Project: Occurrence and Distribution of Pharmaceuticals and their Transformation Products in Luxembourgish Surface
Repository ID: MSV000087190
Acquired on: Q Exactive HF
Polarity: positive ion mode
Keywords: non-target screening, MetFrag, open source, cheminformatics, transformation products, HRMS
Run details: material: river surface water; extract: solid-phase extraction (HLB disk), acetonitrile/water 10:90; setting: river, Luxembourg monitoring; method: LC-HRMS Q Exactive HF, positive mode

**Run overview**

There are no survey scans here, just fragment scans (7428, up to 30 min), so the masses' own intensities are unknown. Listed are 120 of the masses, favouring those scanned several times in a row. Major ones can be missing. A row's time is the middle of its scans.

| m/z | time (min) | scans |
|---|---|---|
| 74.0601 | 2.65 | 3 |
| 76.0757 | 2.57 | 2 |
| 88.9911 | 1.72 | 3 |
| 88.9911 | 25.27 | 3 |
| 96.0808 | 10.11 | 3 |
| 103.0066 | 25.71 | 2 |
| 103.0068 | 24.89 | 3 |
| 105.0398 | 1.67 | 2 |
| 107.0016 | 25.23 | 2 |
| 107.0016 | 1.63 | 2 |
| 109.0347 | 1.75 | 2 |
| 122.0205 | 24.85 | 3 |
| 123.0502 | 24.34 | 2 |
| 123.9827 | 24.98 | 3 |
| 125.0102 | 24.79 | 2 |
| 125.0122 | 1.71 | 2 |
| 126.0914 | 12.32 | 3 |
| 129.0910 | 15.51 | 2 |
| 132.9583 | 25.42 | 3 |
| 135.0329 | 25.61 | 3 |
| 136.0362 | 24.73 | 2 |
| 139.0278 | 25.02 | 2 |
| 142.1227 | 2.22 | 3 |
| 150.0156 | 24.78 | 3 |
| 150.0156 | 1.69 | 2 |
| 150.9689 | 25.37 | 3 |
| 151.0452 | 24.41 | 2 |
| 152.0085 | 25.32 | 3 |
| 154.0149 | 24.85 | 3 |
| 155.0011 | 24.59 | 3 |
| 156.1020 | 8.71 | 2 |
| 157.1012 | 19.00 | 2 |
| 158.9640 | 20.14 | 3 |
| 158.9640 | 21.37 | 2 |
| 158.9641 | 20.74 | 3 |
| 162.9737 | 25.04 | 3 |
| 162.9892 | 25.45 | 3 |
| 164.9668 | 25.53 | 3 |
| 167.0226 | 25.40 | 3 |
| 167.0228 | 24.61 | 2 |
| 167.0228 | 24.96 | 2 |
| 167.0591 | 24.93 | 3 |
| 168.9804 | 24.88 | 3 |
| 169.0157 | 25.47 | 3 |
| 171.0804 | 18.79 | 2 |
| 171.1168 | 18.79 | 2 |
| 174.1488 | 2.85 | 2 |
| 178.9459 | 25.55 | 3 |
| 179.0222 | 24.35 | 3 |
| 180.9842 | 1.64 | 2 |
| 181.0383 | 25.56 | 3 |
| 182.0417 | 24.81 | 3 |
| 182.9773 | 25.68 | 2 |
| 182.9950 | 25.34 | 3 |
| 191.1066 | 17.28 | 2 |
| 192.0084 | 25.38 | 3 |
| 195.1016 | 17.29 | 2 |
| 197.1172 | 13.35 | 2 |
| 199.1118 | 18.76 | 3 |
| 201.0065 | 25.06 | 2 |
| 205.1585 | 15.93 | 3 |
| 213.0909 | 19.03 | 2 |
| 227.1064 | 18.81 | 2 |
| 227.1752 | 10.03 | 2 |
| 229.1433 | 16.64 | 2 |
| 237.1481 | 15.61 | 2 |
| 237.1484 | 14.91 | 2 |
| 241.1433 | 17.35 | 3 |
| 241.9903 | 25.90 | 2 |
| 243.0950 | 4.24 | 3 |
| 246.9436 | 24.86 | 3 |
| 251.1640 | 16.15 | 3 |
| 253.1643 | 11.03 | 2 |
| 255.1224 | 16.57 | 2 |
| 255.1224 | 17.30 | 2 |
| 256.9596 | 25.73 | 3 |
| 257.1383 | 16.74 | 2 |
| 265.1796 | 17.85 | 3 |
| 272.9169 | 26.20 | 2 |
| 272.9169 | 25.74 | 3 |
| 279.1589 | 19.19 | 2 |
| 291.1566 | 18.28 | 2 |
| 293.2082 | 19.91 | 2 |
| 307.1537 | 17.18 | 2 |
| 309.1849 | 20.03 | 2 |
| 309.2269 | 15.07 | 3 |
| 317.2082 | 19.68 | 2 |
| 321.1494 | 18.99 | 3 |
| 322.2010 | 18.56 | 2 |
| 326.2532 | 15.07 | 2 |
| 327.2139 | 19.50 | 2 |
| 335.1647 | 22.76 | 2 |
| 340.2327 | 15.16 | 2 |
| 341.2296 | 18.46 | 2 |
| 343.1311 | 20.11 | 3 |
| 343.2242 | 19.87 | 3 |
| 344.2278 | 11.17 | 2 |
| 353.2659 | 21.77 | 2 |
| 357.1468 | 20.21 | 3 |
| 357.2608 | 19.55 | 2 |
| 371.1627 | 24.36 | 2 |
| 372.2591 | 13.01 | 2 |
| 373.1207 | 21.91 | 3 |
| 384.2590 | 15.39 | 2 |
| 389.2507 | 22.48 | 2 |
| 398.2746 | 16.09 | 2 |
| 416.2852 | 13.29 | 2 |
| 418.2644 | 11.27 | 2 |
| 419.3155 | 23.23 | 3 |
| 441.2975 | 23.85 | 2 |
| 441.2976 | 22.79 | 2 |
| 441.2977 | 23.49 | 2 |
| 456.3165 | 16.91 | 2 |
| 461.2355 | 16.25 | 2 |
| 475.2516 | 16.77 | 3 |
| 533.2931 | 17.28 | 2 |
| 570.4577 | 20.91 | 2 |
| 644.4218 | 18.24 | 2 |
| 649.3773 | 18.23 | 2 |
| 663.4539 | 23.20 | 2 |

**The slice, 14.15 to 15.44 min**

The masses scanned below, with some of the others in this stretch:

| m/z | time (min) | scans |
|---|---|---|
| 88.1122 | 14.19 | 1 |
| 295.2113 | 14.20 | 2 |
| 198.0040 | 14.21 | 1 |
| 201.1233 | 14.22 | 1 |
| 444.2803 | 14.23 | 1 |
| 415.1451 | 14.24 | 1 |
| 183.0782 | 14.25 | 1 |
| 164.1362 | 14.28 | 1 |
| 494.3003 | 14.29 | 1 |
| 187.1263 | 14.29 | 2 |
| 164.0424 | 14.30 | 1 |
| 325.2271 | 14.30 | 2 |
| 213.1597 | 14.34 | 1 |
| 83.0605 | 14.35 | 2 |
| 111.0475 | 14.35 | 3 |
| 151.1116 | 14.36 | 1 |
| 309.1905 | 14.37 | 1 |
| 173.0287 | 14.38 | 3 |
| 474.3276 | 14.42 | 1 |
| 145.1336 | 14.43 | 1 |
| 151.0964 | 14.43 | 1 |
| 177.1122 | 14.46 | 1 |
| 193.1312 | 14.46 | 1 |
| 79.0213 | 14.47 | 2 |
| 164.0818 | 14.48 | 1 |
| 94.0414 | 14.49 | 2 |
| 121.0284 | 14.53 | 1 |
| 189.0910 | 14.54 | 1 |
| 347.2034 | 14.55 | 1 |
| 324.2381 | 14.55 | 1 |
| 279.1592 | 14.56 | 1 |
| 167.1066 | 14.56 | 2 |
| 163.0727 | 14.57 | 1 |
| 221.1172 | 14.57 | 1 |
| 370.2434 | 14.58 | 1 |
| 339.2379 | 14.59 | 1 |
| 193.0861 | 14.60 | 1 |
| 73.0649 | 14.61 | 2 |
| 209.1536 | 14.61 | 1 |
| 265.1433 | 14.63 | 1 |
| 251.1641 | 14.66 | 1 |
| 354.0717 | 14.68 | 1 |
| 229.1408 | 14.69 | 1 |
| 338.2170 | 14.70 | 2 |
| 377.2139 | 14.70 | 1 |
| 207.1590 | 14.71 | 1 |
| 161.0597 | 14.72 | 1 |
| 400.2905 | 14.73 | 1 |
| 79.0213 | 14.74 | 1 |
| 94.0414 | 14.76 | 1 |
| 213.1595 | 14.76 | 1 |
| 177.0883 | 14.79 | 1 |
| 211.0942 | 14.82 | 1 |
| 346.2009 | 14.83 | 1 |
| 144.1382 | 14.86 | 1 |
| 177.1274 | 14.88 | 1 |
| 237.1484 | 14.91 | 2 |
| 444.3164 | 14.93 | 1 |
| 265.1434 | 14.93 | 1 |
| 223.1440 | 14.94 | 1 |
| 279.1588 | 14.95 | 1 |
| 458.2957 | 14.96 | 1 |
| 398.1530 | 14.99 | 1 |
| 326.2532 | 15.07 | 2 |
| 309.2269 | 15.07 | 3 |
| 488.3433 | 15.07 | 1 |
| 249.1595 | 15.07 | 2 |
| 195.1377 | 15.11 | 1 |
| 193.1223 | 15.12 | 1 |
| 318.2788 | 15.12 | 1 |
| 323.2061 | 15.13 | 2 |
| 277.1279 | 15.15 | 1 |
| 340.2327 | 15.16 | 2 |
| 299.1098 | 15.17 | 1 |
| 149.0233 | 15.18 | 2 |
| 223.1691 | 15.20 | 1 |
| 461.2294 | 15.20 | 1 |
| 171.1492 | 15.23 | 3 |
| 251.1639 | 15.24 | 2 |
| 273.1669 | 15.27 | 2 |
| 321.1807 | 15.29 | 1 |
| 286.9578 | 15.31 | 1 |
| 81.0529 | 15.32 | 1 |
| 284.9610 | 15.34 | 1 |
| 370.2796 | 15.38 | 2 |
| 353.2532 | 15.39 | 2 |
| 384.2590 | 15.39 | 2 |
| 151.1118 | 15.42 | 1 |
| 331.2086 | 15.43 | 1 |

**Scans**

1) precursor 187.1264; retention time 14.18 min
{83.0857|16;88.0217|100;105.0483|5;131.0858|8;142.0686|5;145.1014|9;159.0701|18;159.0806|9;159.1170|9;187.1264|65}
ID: [M+H]+ of C9H18N2S; best candidate, uncertain: 3-cyclohexyl-1,1-dimethylthiourea, CN(C)C(=S)NC1CCCCC1.
Assigned peaks: m/z 187.1264 C9H19N2S+ (precursor) | m/z 142.0686 C7H12NS+ (C2H7N lost) | m/z 105.0483 C3H9N2S+ (C6H10 lost) | m/z 88.0217 C3H6NS+ (C6H13N lost) | m/z 83.0857 C6H11+ (C3H8N2S lost)
Structure candidates for C9H18N2S [M+H]+, most likely first: 52% 3-cyclohexyl-1,1-dimethylthiourea, CN(C)C(=S)NC1CCCCC1 | 48% not listed

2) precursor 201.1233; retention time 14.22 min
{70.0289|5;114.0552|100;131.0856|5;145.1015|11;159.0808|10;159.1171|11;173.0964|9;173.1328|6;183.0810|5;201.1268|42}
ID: [M+H]+ of C9H16N2O3; a weak lead is dimorpholin-4-ylmethanone, O=C(N1CCOCC1)N1CCOCC1 or something close to it.
Assigned peaks: m/z 114.0552 C5H8NO2+ (C4H9NO lost) | m/z 70.0289 C3H4NO+ (C6H13NO2 lost)
Structure candidates for C9H16N2O3 [M+H]+, most likely first: 32% dimorpholin-4-ylmethanone, O=C(N1CCOCC1)N1CCOCC1 | 68% not listed

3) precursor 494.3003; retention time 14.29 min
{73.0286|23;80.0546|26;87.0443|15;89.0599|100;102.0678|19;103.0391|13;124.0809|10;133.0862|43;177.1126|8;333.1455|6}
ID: Fragments with one fitting formula: 133.0862 C6H13O3+, 103.0391 C4H7O3+, 89.0599 C4H9O2+, 87.0443 C4H7O2+, 73.0286 C3H5O2+. Possible markers: 133.0862 (polyethylene glycol unit), 89.0599 (polyethylene glycol unit).

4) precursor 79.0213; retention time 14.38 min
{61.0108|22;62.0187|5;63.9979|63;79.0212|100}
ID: Dimethyl sulfoxide, C[S+](C)[O-]; C2H6OS, [M+H]+. No standard was run.
Assigned peaks: m/z 79.0212 C2H7OS+ (precursor) | m/z 61.0108 C2H5S+ (H2O lost)
Structure candidates for C2H6OS [M+H]+, most likely first: 90% Dimethyl sulfoxide, C[S+](C)[O-] | 10% not listed

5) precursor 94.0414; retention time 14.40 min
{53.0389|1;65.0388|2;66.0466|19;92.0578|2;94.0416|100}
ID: Mass differences fit CO to 66.0466. Fragments with one fitting formula: 65.0388 C5H5+, 53.0389 C4H5+.

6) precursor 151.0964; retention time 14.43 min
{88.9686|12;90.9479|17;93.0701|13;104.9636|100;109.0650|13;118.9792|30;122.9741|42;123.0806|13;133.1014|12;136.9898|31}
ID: Likely formula C6H14O4 ([M+H]+, ion C6H15O4+). Much of the strong signal is not assigned to this ion.

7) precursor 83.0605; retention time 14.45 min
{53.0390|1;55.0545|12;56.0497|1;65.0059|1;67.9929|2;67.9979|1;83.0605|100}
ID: Likely formula C4H6N2 ([M+H]+, ion C4H7N2+).

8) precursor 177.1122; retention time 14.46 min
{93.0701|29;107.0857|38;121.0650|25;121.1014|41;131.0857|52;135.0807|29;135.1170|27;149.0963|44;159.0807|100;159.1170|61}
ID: Best ion formula, uncertain: C8H17O4+.

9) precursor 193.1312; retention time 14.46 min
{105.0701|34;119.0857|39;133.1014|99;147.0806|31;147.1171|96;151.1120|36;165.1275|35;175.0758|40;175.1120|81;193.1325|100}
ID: Not annotated.

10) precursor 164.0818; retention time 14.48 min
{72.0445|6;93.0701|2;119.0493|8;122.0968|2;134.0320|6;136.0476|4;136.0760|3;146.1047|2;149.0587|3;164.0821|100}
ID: Likely formula C8H9N3O ([M+H]+, ion C8H10N3O+).

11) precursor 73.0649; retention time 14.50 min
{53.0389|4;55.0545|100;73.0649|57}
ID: Likely formula C4H8O ([M+H]+, ion C4H9O+). Likely class: Organooxygen compounds.
Assigned peaks: m/z 73.0649 C4H9O+ (precursor) | m/z 55.0545 C4H7+ (H2O lost)
Structure candidates for C4H8O [M+H]+, most likely first: 47% Butanone, CCC(C)=O | 11% 2-methylpropanal, CC(C)C=O | 42% not listed

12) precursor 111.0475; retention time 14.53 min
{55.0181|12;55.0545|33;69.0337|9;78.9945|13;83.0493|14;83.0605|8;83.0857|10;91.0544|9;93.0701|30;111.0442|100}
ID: No annotation.

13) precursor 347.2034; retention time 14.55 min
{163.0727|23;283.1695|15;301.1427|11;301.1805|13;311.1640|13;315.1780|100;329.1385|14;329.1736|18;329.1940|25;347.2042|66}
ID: Mass differences fit H2O to 329.1940, CH4O to 315.1780. Formula candidates: C21H31O2S+ 0.72. Assuming C21H31O2S+: assigned product ions: 329.1940 C21H29OS+, 315.1780 C20H27OS+, 283.1695 C19H23O2+.

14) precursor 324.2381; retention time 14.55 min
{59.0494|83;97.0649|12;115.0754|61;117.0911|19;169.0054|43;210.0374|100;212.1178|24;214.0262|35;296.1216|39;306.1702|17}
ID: The ion is C15H34NO6+. This scan alone may not settle the call.

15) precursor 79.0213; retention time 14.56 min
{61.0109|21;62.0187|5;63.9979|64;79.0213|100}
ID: Dimethyl sulfoxide, C[S+](C)[O-]; C2H6OS, [M+H]+. No standard was run.
Assigned peaks: m/z 79.0213 C2H7OS+ (precursor) | m/z 61.0109 C2H5S+ (H2O lost)
Structure candidates for C2H6OS [M+H]+, most likely first: 90% Dimethyl sulfoxide, C[S+](C)[O-] | 10% not listed

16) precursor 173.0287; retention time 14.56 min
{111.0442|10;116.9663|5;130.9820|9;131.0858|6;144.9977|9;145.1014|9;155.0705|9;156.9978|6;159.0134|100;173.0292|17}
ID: Fragments with one fitting formula: 111.0442 C6H7O2+.

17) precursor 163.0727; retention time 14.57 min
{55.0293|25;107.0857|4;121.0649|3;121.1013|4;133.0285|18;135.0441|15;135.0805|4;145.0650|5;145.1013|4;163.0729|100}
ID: Best ion formula, uncertain: C8H12NaO2+. Another ion of the same compound would help confirm this.

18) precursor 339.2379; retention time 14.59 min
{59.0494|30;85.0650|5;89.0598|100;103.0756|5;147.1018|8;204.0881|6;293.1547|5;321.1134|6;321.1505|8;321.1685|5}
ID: Likely formula C16H34O7 ([M+H]+, ion C16H35O7+).
Assigned peaks: m/z 147.1018 C7H15O3+ (C9H20O4 lost) | m/z 103.0756 C5H11O2+ | m/z 89.0598 C4H9O2+ | m/z 85.0650 C5H9O+ | m/z 59.0494 C3H7O+

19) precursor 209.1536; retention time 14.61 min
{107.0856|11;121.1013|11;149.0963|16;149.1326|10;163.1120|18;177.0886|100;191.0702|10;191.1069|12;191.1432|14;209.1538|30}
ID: Likely formula C13H20O2 ([M+H]+, ion C13H21O2+).

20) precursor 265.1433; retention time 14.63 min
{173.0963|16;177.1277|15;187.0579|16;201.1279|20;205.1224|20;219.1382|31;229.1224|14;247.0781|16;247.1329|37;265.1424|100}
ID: [M+H]+ of C15H20O4; a weak lead is CC(C(=O)O)=C1CCC2(C)CCC(=O)C(C)C2C1=O or something close to it.
Assigned peaks: m/z 265.1424 C15H21O4+ (precursor) | m/z 247.1329 C15H19O3+ (H2O lost) | m/z 229.1224 C15H17O2+ (2 H2O lost) | m/z 219.1382 C14H19O2+ (CH2O2 lost) | m/z 205.1224 C13H17O2+ (C2H4O2 lost) | m/z 201.1279 C14H17O+ (CH2O2 + H2O lost) | m/z 177.1277 C12H17O+ (C3H4O3 lost) | m/z 173.0963 C12H13O+ (C3H8O3 lost)
Structure candidates for C15H20O4 [M+H]+, most likely first: 19% CC(C(=O)O)=C1CCC2(C)CCC(=O)C(C)C2C1=O | 81% not listed

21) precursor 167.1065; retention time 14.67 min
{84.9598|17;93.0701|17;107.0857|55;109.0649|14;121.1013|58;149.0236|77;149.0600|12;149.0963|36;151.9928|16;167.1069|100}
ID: Likely formula C10H14O2 ([M+H]+, ion C10H15O2+).
Assigned peaks: m/z 167.1069 C10H15O2+ (precursor) | m/z 149.0963 C10H13O+ (H2O lost) | m/z 121.1013 C9H13+ (CH2O2 lost) | m/z 109.0649 C7H9O+ (C3H6O lost) | m/z 107.0857 C8H11+ (C2H4O2 lost) | m/z 93.0701 C7H9+ (C3H6O2 lost)

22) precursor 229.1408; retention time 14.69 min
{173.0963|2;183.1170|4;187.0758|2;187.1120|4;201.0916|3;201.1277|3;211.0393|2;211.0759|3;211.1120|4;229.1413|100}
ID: The ion is C10H22NaO4+. Another ion of the same compound would help confirm this.

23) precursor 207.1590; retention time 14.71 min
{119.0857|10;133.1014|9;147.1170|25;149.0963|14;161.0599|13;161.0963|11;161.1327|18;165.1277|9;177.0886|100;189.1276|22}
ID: The ion is C10H23O4+. This scan alone may not settle the call. Much of the strong signal is not assigned to this ion.

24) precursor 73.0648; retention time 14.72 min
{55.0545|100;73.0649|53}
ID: Likely formula C4H8O ([M+H]+, ion C4H9O+). Likely class: Organooxygen compounds.
Assigned peaks: m/z 73.0649 C4H9O+ (precursor) | m/z 55.0545 C4H7+ (H2O lost)
Structure candidates for C4H8O [M+H]+, most likely first: 47% Butanone, CCC(C)=O | 11% 2-methylpropanal, CC(C)C=O | 42% not listed

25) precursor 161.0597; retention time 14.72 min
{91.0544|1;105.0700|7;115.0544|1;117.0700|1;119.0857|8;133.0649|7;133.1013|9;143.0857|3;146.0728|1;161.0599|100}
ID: The ion is C10H9O2+.

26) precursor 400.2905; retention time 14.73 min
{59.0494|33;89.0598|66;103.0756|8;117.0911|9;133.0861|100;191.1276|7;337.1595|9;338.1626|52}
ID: Likely formula C18H38O8 ([M+NH4]+, ion C18H42NO8+).
Assigned peaks: m/z 191.1276 C9H19O4+ | m/z 133.0861 C6H13O3+ | m/z 117.0911 C6H13O2+ | m/z 103.0756 C5H11O2+ | m/z 89.0598 C4H9O2+ | m/z 59.0494 C3H7O+
Structure candidates for C18H38O8 [M+NH4]+, most likely first: 6% CC(CO)OCC(C)OCC(C)OCC(C)OCCOCCOCCO (in silico) | 4% CCCCOCCOCCOCCOCCOCCOCCOCCO | 3% CC(O)COC(C)COC(C)COC(C)COCCOCCOCCO (in silico) | 87% not listed

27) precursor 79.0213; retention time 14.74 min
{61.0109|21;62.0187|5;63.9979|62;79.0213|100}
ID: Dimethyl sulfoxide, C[S+](C)[O-]; C2H6OS, [M+H]+. No standard was run.
Assigned peaks: m/z 79.0213 C2H7OS+ (precursor) | m/z 61.0109 C2H5S+ (H2O lost)
Structure candidates for C2H6OS [M+H]+, most likely first: 90% Dimethyl sulfoxide, C[S+](C)[O-] | 10% not listed

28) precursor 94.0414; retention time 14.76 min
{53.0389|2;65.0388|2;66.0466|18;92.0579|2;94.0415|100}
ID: Mass differences fit CO to 66.0466. Fragments with one fitting formula: 65.0388 C5H5+, 53.0389 C4H5+.

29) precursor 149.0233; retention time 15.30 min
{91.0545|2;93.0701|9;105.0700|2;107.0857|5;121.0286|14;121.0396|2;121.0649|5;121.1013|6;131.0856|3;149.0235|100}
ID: The ion is C8H5O3+.

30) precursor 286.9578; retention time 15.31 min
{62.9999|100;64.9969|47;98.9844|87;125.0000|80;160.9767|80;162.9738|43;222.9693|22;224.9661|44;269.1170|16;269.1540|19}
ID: Best ion formula, uncertain: C6H13Cl3O4P+. What was isolated is the M+2 isotope of that ion.

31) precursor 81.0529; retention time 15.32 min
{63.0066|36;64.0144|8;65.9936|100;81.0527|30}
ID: Best ion formula, uncertain: C5H6N+. What was isolated is the M+1 isotope of that ion.

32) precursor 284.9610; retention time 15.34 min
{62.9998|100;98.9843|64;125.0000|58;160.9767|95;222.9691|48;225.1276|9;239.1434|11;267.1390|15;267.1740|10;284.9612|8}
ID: [M+H]+ of C6H12Cl3O4P, probably Tris(2-chloroethyl) phosphate, O=P(OCCCl)(OCCCl)OCCCl.
Structure candidates for C6H12Cl3O4P [M+H]+, most likely first: 70% Tris(2-chloroethyl) phosphate, O=P(OCCCl)(OCCCl)OCCCl | 30% not listed

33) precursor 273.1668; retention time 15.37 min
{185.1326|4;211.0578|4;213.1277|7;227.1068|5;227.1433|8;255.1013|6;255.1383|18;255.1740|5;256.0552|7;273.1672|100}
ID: Best ion formula, uncertain: C12H26NaO5+. May be an in-source fragment.

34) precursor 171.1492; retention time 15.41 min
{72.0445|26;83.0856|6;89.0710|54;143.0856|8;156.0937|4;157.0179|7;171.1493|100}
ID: [M+H]+ of C9H18N2O; a weak lead is 3-Cyclohexyl-1,1-dimethylurea, CN(C)C(=O)NC1CCCCC1 or something close to it.
Assigned peaks: m/z 171.1493 C9H19N2O+ (precursor) | m/z 89.0710 C3H9N2O+ (C6H10 lost) | m/z 83.0856 C6H11+ (C3H8N2O lost) | m/z 72.0445 C3H6NO+ (C6H13N lost)
Structure candidates for C9H18N2O [M+H]+, most likely first: 31% 3-Cyclohexyl-1,1-dimethylurea, CN(C)C(=O)NC1CCCCC1 | 69% not listed

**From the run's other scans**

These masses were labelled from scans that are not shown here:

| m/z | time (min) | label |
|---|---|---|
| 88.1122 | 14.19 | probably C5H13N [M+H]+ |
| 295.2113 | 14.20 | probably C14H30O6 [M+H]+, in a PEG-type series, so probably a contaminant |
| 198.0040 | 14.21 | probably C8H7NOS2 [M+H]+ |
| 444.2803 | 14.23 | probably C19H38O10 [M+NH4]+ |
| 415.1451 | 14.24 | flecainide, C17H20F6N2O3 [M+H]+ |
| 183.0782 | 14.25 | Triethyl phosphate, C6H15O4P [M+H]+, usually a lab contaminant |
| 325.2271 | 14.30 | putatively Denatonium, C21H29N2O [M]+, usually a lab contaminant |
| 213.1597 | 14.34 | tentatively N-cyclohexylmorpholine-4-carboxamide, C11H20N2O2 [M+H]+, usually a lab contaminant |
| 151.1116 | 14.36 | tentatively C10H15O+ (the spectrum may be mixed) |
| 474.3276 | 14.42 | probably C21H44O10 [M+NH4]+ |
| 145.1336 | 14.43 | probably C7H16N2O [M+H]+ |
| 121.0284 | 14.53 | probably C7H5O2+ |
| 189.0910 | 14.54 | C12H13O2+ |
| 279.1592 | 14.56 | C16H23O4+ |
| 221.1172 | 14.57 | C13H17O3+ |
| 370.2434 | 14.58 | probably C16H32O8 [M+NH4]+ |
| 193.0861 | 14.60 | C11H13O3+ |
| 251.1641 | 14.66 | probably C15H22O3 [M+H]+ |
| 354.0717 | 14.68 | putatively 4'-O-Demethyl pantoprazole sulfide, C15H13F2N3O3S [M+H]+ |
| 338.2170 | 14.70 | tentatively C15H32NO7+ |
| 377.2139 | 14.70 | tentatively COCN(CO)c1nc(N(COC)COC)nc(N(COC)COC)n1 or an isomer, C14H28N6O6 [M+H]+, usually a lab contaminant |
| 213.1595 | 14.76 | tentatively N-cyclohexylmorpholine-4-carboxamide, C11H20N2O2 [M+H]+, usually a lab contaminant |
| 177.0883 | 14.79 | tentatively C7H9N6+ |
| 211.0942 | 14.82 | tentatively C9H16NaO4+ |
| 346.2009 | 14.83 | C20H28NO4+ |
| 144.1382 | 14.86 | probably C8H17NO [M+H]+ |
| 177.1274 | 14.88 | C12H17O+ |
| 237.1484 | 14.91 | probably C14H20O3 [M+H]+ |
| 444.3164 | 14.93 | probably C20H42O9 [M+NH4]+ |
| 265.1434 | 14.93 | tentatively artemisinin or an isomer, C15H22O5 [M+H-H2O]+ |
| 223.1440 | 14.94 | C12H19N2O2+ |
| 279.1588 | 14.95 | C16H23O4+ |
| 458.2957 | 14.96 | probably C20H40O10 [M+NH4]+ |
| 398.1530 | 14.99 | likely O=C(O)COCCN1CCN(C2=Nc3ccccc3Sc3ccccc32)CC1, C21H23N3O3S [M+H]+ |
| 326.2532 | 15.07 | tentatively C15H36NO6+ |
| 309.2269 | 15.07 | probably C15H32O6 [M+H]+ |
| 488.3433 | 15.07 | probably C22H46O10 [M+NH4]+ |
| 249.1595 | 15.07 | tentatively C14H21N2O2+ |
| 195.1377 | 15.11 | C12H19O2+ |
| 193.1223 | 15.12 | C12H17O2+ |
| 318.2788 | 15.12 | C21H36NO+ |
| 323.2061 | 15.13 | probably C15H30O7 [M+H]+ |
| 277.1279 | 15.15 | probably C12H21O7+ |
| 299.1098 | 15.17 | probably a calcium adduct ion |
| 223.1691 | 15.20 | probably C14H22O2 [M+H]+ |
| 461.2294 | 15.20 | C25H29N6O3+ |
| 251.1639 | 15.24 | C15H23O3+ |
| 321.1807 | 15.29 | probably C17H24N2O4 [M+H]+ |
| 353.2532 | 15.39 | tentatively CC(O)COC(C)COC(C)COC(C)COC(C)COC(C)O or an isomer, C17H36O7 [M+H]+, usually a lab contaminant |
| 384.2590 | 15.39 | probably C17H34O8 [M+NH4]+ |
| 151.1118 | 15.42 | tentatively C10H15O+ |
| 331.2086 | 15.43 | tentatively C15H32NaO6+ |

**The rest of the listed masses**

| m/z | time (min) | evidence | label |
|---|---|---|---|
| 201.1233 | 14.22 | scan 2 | tentatively dimorpholin-4-ylmethanone or an isomer, C9H16N2O3 [M+H]+, usually a lab contaminant |
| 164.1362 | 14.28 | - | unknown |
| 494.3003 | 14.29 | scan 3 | unknown |
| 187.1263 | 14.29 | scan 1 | tentatively 3-cyclohexyl-1,1-dimethylthiourea, C9H18N2S [M+H]+ |
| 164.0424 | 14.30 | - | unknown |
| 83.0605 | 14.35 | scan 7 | probably C4H6N2 [M+H]+ |
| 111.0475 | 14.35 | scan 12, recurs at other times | unknown (perhaps background, or a peak's tail) |
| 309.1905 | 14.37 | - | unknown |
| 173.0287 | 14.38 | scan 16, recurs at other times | unknown (perhaps background, or a peak's tail) |
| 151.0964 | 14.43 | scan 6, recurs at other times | probably C6H14O4 [M+H]+ (the spectrum may be mixed) (perhaps background, or a peak's tail) |
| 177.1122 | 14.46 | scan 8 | tentatively C8H17O4+ |
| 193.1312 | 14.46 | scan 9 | unknown |
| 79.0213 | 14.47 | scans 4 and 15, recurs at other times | Dimethyl sulfoxide, C2H6OS [M+H]+, usually a lab contaminant (perhaps background, or a peak's tail) |
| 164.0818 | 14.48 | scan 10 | probably C8H9N3O [M+H]+ |
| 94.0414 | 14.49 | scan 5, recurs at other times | unknown (perhaps background, or a peak's tail) |
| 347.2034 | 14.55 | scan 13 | unknown |
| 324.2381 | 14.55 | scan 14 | probably C15H34NO6+ |
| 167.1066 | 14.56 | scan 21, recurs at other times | probably C10H14O2 [M+H]+ (perhaps background, or a peak's tail) |
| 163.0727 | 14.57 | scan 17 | tentatively C8H12NaO2+ |
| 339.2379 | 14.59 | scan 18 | probably C16H34O7 [M+H]+, in a PEG-type series, so probably a contaminant |
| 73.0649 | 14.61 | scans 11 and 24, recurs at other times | probably C4H8O [M+H]+ (perhaps background, or a peak's tail) |
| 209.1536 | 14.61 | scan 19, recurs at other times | probably C13H20O2 [M+H]+ (perhaps background, or a peak's tail) |
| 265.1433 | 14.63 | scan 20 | tentatively CC(C(=O)O)=C1CCC2(C)CCC(=O)C(C)C2C1=O or an isomer, C15H20O4 [M+H]+ |
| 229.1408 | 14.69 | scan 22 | probably C10H22NaO4+ |
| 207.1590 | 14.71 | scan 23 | probably C10H23O4+ (the spectrum may be mixed), in a PEG-type series, so probably a contaminant |
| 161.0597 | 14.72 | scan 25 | probably C10H9O2+ |
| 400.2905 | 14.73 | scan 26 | probably C18H38O8 [M+NH4]+ |
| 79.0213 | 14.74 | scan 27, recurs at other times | Dimethyl sulfoxide, C2H6OS [M+H]+, usually a lab contaminant (perhaps background, or a peak's tail) |
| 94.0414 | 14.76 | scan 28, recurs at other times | unknown (perhaps background, or a peak's tail) |
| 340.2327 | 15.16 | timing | probably [M+NH4]+ of the molecule that gives 323.2061 (C15H30O7) |
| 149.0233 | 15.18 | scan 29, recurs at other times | probably C8H5O3+ (perhaps background, or a peak's tail) |
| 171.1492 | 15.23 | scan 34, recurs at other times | tentatively 3-Cyclohexyl-1,1-dimethylurea or an isomer, C9H18N2O [M+H]+ (perhaps background, or a peak's tail) |
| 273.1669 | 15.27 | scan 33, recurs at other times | tentatively C12H26NaO5+ (perhaps background, or a peak's tail) |
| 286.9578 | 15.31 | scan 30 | perhaps an isotope peak of C6H13Cl3O4P+ |
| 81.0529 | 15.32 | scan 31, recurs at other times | perhaps an isotope peak of C5H6N+ (perhaps background, or a peak's tail) |
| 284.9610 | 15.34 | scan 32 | likely Tris(2-chloroethyl) phosphate, C6H12Cl3O4P [M+H]+, usually a lab contaminant |
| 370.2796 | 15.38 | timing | probably [M+NH4]+ of the molecule that gives 353.2532 (tentatively CC(O)COC(C)COC(C)COC(C)COC(C)COC(C)O or an isomer), usually a lab contaminant |

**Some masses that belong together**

- At 15.13 min, 2 masses probably come from one molecule, C15H30O7: 323.2061 [M+H]+ and 340.2327 [M+NH4]+.
- At 15.39 min, 2 masses probably come from one molecule, tentatively CC(O)COC(C)COC(C)COC(C)COC(C)COC(C)O or an isomer (C17H36O7), usually a lab contaminant: 353.2532 [M+H]+ and 370.2796 [M+NH4]+.